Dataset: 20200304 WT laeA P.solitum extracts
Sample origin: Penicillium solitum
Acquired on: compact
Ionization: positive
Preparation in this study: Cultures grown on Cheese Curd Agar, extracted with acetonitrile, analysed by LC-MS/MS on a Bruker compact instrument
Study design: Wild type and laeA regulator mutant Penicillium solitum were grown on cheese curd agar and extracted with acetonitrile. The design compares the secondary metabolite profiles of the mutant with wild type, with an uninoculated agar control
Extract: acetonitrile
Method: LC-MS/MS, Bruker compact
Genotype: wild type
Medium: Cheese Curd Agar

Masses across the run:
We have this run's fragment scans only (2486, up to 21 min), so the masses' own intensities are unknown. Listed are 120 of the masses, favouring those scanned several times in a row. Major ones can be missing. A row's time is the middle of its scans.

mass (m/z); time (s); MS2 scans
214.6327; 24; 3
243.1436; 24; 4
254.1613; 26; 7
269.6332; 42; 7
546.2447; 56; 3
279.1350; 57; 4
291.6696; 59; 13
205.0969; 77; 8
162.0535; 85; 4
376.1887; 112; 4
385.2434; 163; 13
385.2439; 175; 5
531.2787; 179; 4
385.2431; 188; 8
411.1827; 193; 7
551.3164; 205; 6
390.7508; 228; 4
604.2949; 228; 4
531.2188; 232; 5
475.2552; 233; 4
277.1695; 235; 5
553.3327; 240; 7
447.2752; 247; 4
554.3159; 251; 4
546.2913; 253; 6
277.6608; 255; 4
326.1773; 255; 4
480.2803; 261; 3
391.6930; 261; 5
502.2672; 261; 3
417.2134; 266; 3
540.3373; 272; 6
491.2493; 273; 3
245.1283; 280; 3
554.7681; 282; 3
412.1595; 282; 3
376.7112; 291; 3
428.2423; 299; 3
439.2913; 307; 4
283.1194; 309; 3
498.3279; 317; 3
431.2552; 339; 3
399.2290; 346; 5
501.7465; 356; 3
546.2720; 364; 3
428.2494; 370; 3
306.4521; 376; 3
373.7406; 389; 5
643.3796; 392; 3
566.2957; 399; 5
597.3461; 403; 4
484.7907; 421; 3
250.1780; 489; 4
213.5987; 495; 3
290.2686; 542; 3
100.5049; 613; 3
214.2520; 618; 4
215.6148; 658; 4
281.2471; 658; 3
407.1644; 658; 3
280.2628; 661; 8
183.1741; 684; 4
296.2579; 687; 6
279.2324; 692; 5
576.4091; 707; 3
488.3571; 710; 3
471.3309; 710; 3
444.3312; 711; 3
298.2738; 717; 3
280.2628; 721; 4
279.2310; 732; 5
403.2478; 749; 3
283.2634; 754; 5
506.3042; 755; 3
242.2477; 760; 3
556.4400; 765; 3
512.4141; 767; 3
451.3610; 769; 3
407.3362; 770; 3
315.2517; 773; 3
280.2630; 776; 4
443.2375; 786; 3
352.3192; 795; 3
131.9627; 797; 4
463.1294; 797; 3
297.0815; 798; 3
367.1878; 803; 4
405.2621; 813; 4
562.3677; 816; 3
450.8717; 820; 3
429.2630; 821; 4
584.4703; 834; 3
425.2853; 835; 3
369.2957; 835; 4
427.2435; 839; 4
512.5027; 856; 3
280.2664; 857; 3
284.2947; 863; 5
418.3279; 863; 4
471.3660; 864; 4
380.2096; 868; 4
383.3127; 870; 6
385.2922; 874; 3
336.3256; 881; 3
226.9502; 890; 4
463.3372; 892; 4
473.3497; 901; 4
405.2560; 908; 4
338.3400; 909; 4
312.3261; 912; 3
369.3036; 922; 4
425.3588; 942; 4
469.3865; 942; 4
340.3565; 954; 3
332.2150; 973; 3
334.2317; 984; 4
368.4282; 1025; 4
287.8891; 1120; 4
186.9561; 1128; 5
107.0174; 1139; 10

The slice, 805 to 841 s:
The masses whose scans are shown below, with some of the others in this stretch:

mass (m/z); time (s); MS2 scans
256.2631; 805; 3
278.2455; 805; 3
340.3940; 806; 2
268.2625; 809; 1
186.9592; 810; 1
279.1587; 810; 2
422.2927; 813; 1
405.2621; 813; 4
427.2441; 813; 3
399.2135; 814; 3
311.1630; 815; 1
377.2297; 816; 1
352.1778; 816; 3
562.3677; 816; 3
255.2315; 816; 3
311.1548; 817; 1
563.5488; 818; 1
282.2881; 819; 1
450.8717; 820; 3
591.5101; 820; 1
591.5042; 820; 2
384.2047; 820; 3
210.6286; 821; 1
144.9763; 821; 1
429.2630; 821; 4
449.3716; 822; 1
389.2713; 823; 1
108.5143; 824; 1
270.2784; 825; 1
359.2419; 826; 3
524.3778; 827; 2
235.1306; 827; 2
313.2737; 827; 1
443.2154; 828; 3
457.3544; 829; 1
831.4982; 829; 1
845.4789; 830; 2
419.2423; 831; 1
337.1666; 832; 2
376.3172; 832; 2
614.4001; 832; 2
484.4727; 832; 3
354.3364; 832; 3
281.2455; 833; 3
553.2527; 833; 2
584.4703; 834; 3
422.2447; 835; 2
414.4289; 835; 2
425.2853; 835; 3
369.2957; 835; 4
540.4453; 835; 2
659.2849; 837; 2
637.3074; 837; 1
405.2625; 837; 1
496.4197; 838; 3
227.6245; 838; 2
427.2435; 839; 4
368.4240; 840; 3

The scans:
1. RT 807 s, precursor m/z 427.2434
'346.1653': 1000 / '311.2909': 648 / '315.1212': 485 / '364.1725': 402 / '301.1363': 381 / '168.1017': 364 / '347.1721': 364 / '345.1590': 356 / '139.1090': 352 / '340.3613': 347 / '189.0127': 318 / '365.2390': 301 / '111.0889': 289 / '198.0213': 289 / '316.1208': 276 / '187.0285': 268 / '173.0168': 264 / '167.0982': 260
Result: Composition C24H36NaO5+; not identified further. This scan alone may not settle the call. Some main peaks are unassigned, so the spectrum may be mixed.

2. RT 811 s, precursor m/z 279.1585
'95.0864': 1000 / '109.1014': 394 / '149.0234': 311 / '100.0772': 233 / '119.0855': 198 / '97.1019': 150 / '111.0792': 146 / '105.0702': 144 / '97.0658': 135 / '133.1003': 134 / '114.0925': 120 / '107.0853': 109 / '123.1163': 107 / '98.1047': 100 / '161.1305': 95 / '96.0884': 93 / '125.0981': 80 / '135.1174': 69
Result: Tentative composition C16H23O4+. Confidence 0.81.
Annotated peaks:
  95.0864 C7H11+
  97.0658 C6H9O+
  97.1019 C7H13+
  105.0702 C8H9+
  107.0853 C8H11+
  109.1014 C8H13+
  111.0792 C7H11O+
  119.0855 C9H11+
  123.1163 C9H15+
  133.1003 C10H13+
  135.1174 C10H15+
  149.0234 C8H5O3+

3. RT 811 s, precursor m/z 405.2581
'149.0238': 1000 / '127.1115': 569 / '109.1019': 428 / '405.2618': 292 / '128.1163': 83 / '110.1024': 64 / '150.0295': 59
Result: Likely formula C24H36O5 ([M+H]+, ion C24H37O5+). Confidence 0.94. Likely class: Benzene and substituted derivatives.
Annotated peaks:
  109.1019 C8H13+
  127.1115 C8H15O+
  149.0238 C8H5O3+
  405.2618 C24H37O5+ precursor

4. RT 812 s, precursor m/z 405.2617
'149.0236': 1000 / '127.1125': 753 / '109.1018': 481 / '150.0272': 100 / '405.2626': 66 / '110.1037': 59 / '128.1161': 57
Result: Likely formula C24H36O5 ([M+H]+, ion C24H37O5+). Confidence 0.96.
Annotated peaks:
  109.1018 C8H13+
  127.1125 C8H15O+
  149.0236 C8H5O3+
  405.2626 C24H37O5+ precursor

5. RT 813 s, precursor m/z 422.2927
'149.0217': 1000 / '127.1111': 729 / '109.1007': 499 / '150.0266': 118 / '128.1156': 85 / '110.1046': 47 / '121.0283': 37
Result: Tentative composition C24H40NO5+. Confidence 0.86.
Annotated peaks:
  109.1007 C8H13+
  127.1111 C8H15O+
  149.0217 C8H5O3+

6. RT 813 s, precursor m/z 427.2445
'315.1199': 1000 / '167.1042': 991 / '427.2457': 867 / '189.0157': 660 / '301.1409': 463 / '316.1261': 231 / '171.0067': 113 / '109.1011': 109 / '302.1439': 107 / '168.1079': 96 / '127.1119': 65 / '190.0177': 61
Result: Appears at about the same time as scan 3, and the two masses fit one molecule, C24H36O5, as [M+H]+ there and [M+Na]+ here. The ion is then C24H36NaO5+.
Candidates for C24H36O5 [M+Na]+, with the chance of each:
  CCCCC(CC)COC(=O)c1ccccc1C(=O)OCC(CC)CCC(C)=O (in silico) 0.08
  2-O-octanoyl 1-O-octyl benzene-1,2-dicarboxylate, CCCCCCCCOC(=O)c1ccccc1C(=O)OC(=O)CCCCCCC 0.05
  not listed 0.87
Annotated peaks:
  109.1011 C8H13+
  127.1119 C8H15O+
  167.1042 C8H16NaO2+
  189.0157 C8H6NaO4+
  315.1199 C16H20NaO5+
  427.2457 C24H36NaO5+ precursor

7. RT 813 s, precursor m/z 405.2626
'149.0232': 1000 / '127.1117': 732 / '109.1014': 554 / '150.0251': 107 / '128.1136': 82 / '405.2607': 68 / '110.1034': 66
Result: Likely formula C24H36O5 ([M+H]+, ion C24H37O5+). Confidence 0.96. Likely class: Benzene and substituted derivatives.
Annotated peaks:
  109.1014 C8H13+
  127.1117 C8H15O+
  149.0232 C8H5O3+
  405.2607 C24H37O5+ precursor

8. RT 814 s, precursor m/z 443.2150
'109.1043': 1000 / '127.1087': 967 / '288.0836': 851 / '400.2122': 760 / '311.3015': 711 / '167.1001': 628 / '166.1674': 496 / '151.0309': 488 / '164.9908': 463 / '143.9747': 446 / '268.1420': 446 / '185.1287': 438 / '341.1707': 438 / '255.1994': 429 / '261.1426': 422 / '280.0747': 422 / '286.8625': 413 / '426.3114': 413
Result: Tentative composition C24H36KO5+. This ion alone may not settle the call. Some main peaks are unassigned, so the spectrum may be mixed.

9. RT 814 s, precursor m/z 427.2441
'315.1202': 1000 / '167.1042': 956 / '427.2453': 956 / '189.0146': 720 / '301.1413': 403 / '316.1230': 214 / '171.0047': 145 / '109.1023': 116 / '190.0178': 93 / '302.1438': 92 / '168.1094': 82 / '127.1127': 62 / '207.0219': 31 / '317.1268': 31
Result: Appears at about the same time as scan 3, and together they fit one molecule, C24H36O5, as [M+H]+ there and [M+Na]+ here. So this ion is probably C24H36NaO5+.
Candidates for C24H36O5 [M+Na]+, with the chance of each:
  CCCCC(CC)COC(=O)c1ccccc1C(=O)OCC(CC)CCC(C)=O (in silico) 0.08
  2-O-octanoyl 1-O-octyl benzene-1,2-dicarboxylate, CCCCCCCCOC(=O)c1ccccc1C(=O)OC(=O)CCCCCCC 0.05
  not listed 0.87
Annotated peaks:
  109.1023 C8H13+
  127.1127 C8H15O+
  167.1042 C8H16NaO2+
  189.0146 C8H6NaO4+
  315.1202 C16H20NaO5+
  427.2453 C24H36NaO5+ precursor

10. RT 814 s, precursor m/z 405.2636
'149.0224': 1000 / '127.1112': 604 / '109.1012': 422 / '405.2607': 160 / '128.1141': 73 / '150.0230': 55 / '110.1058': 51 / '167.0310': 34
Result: Likely formula C24H36O5 ([M+H]+, ion C24H37O5+). Confidence 0.94. Likely class: Benzene and substituted derivatives.
Annotated peaks:
  109.1012 C8H13+
  127.1112 C8H15O+
  149.0224 C8H5O3+
  405.2607 C24H37O5+ precursor

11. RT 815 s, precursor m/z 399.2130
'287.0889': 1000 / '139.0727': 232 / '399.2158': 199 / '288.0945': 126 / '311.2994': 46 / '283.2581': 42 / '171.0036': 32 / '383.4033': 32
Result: Tentative composition C22H32NaO5+. This scan alone may not settle the call. Confidence 0.84.
Annotated peaks:
  139.0727 C6H12NaO2+
  287.0889 C14H16NaO5+
  399.2158 C22H32NaO5+ precursor

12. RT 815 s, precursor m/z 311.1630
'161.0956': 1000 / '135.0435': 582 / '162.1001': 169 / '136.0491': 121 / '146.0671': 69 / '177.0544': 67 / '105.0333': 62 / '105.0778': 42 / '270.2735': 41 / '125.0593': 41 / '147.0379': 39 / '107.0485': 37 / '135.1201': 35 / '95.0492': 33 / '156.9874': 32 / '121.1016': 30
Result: Best structure, with high confidence: Avobenzone, COc1ccc(C(=O)CC(=O)c2ccc(C(C)(C)C)cc2)cc1 (C20H22O3, [M+H]+). Confidence 0.92. Likely class: Linear 1,3-diarylpropanoids.
Candidates for C20H22O3 [M+H]+, with the chance of each:
  Avobenzone, COc1ccc(C(=O)CC(=O)c2ccc(C(C)(C)C)cc2)cc1 0.92
  not listed 0.08
Annotated peaks:
  105.0333 C7H5O+ benzoyl
  125.0593 C7H9O2+
  135.0435 C8H7O2+ methylenedioxybenzyl or methoxybenzoyl
  161.0956 C11H13O+
  177.0544 C10H9O3+

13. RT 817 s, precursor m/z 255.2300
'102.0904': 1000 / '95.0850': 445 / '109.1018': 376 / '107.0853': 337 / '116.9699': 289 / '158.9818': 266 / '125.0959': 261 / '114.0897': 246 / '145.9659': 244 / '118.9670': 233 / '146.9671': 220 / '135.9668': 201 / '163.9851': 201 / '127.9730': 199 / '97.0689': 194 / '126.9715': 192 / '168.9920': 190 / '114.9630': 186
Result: Tentative composition C16H31O2+. This scan alone may not settle the call. Some main peaks are unassigned, so the spectrum may be mixed.

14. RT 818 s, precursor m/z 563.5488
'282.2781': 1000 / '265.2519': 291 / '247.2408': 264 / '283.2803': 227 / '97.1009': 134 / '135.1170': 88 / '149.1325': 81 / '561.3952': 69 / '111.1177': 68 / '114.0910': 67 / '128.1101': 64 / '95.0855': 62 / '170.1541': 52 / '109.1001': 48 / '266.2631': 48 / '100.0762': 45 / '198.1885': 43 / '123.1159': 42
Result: Composition C36H71N2O2+; not identified further. Confidence 0.98.
Annotated peaks:
  95.0855 C7H11+
  97.1009 C7H13+
  100.0762 C5H10NO+
  109.1001 C8H13+
  111.1177 C8H15+
  114.0910 C6H12NO+
  123.1159 C9H15+
  135.1170 C10H15+
  149.1325 C11H17+
  170.1541 C10H20NO+
  265.2519 C18H33O+
  282.2781 C18H36NO+

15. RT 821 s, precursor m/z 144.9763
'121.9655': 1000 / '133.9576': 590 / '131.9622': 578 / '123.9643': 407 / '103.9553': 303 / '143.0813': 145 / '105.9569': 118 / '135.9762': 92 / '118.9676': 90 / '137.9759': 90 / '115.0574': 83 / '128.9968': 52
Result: Reads as inorganic or metal-containing ion. Confidence 0.80.

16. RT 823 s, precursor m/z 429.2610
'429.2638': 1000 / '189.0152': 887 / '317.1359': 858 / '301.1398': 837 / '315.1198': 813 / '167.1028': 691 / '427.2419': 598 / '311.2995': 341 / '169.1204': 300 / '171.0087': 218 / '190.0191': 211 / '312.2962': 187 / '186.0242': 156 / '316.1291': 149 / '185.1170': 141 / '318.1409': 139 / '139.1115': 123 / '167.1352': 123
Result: Tentative composition C24H38NaO5+. Confidence 0.84.
Annotated peaks:
  139.1115 C9H15O+
  167.1028 C8H16NaO2+
  189.0152 C8H6NaO4+
  301.1398 C16H22NaO4+
  315.1198 C16H20NaO5+
  317.1359 C16H22NaO5+
  429.2638 C24H38NaO5+ precursor

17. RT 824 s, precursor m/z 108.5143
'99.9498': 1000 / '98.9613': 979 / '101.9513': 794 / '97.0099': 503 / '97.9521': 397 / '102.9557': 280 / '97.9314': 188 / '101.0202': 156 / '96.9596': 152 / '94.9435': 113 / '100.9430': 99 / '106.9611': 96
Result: Reads as inorganic or metal-containing ion. Confidence 0.80.

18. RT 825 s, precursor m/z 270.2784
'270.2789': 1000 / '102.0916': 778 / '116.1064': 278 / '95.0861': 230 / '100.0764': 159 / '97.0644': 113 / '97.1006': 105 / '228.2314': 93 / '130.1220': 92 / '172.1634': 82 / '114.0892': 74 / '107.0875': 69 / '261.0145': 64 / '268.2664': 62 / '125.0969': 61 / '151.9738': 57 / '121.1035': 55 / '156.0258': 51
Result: Tentative composition C17H36NO+. Confidence 0.79.
Candidates for C17H35NO [M+H]+, with the chance of each:
  N,N-dimethylpentadecanamide, CCCCCCCCCCCCCCC(=O)N(C)C 0.33
  Capsi-amide, CC(=O)NCCCCCCCCCCCCC(C)C 0.03
  not listed 0.64
Annotated peaks:
  95.0861 C7H11+
  97.0644 C6H9O+
  97.1006 C7H13+
  100.0764 C5H10NO+
  102.0916 C5H12NO+
  107.0875 C8H11+
  116.1064 C6H14NO+
  125.0969 C8H13O+
  130.1220 C7H16NO+
  228.2314 C14H30NO+ loss of C3H6
  270.2789 C17H36NO+ precursor

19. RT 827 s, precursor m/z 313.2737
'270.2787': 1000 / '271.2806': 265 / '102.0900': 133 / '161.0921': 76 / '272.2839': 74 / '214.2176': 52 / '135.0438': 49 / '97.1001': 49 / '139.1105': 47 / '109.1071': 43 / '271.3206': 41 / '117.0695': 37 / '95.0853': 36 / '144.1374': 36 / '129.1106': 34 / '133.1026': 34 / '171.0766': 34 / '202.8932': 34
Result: Tentative composition C19H37O3+. This ion alone may not settle the call. Some main peaks are unassigned, so the spectrum may be mixed.

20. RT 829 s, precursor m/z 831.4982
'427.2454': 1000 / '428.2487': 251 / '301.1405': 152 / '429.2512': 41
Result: Composition C48H72NaO10+; not identified further. Confidence 0.99. Likely class: Benzene and substituted derivatives.

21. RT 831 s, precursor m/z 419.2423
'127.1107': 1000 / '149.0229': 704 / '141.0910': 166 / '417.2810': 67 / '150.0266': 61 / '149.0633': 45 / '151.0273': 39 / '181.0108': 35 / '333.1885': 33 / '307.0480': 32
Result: Tentative composition C24H35O6+. Confidence 0.54.
Candidates for C24H34O6 [M+H]+, with the chance of each:
  C=CCOC(C)CC(C)OC(=O)c1ccccc1C(=O)OC(C)CC(C)OCC=C 0.20
  C=CCOC(C)CC(C)OC(=O)c1cccc(C(=O)OC(C)CC(C)OCC=C)c1 0.04
  not listed 0.76
Annotated peaks:
  127.1107 C8H15O+
  141.0910 C8H13O2+
  149.0229 C8H5O3+

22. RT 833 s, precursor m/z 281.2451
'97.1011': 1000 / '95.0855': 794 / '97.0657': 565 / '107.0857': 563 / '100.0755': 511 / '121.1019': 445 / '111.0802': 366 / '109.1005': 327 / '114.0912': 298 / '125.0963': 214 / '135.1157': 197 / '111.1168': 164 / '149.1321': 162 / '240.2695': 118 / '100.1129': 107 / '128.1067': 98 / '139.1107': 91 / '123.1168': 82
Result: Tentative composition C18H33O2+. Confidence 0.85. Likely class: Fatty Acyls.
Annotated peaks:
  95.0855 C7H11+
  97.0657 C6H9O+
  97.1011 C7H13+
  107.0857 C8H11+
  109.1005 C8H13+
  111.0802 C7H11O+
  111.1168 C8H15+
  121.1019 C9H13+
  123.1168 C9H15+
  125.0963 C8H13O+
  135.1157 C10H15+
  139.1107 C9H15O+
  149.1321 C11H17+

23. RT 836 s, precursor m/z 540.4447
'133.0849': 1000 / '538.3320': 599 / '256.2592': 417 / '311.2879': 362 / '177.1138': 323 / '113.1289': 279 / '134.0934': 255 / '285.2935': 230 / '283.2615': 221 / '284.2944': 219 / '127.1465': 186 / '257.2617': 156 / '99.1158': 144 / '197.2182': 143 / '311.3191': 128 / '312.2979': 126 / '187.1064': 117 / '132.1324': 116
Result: Tentative composition C28H62NO8+.

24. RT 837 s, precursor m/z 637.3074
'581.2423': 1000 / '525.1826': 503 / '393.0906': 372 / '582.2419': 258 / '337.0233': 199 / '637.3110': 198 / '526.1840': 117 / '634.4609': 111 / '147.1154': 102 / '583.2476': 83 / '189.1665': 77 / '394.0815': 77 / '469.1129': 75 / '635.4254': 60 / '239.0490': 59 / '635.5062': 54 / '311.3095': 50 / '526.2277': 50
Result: Tentative composition C33H51O8P2+. Confidence 0.58.
Candidates for C33H50O8P2 [M+H]+, with the chance of each:
  CC(C)(C)c1ccc(OP2(=O)OCC3(CO2)COP(=O)(Oc2ccc(C(C)(C)C)cc2C(C)(C)C)OC3)c(C(C)(C)C)c1 0.47
  not listed 0.53
Annotated peaks:
  147.1154 C11H15+
  393.0906 C15H23O8P2+
  469.1129 C21H27O8P2+
  525.1826 C25H35O8P2+
  581.2423 C29H43O8P2+ loss of C4H8
  637.3110 C33H51O8P2+ precursor

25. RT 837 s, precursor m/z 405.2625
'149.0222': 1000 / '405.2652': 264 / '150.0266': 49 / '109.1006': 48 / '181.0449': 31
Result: Tentative composition C24H37O5+. Confidence 0.54.
Annotated peaks:
  109.1006 C8H13+
  149.0222 C8H5O3+
  405.2652 C24H37O5+ precursor

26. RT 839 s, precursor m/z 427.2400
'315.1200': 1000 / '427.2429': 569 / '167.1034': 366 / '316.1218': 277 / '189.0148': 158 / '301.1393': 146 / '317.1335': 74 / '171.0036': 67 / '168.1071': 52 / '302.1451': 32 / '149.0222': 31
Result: Likely formula C24H36O5 ([M+Na]+, ion C24H36NaO5+). Confidence 0.94.
Candidates for C24H36O5 [M+Na]+, with the chance of each:
  CCCCC(CC)COC(=O)c1ccccc1C(=O)OCC(CC)CCC(C)=O (in silico) 0.08
  2-O-octanoyl 1-O-octyl benzene-1,2-dicarboxylate, CCCCCCCCOC(=O)c1ccccc1C(=O)OC(=O)CCCCCCC 0.05
  not listed 0.87
Annotated peaks:
  167.1034 C8H16NaO2+
  189.0148 C8H6NaO4+
  301.1393 C16H22NaO4+
  315.1200 C16H20NaO5+
  317.1335 C16H22NaO5+
  427.2429 C24H36NaO5+ precursor

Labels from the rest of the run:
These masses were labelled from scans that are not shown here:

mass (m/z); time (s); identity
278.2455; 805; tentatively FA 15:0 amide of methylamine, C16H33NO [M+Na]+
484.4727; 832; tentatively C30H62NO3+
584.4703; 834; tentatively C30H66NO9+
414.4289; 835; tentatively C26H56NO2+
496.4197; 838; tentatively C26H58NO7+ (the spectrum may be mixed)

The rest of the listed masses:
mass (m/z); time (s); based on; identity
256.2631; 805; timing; probably [M+H]+ of the molecule that gives 278.2455 (tentatively FA 15:0 amide of methylamine)
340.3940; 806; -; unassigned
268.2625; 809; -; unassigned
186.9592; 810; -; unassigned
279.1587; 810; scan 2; tentatively C16H23O4+
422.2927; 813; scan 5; tentatively C24H40NO5+
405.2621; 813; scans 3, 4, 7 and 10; probably C24H36O5 [M+H]+
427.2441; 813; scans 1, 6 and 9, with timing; probably [M+Na]+ of the molecule that gives 405.2621 (C24H36O5)
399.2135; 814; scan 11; tentatively C22H32NaO5+
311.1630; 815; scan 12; Avobenzone, C20H22O3 [M+H]+
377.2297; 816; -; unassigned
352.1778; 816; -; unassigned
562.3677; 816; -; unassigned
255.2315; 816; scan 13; tentatively C16H31O2+ (the spectrum may be mixed)
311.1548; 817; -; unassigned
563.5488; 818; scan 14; C36H71N2O2+
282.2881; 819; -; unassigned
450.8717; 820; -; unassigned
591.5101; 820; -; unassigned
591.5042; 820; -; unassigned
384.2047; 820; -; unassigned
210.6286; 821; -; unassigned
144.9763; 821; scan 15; probably an inorganic or metal-containing ion
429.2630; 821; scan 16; tentatively C24H38NaO5+
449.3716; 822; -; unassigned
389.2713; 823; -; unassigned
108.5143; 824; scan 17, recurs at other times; probably an inorganic or metal-containing ion (perhaps background, or a peak's tail)
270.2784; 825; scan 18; tentatively C17H36NO+
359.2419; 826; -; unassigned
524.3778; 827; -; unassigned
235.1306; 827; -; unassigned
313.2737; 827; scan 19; tentatively C19H37O3+ (the spectrum may be mixed)
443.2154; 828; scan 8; tentatively C24H36KO5+ (the spectrum may be mixed)
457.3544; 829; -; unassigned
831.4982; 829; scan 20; C48H72NaO10+
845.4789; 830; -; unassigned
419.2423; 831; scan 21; tentatively C24H35O6+
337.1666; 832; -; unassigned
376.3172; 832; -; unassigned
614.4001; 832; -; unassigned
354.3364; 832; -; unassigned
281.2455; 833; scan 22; tentatively C18H33O2+
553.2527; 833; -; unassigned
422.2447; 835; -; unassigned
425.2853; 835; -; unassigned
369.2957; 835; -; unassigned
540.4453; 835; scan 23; tentatively C28H62NO8+
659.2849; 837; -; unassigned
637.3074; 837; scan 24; tentatively C33H51O8P2+
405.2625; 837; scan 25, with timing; probably [M+H]+ of the molecule that gives 427.2435 (C24H36O5)
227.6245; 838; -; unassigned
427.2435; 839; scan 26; probably C24H36O5 [M+Na]+
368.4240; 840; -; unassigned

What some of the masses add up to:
- At 805 s, 2 masses probably come from one molecule, tentatively FA 15:0 amide of methylamine (C16H33NO): 278.2455 [M+Na]+ and 256.2631 [M+H]+.
- At 813 s, 2 masses probably come from one molecule, C24H36O5: 405.2621 [M+H]+ and 427.2441 [M+Na]+.
- At 839 s, 2 masses probably come from one molecule, C24H36O5: 427.2435 [M+Na]+ and 405.2625 [M+H]+.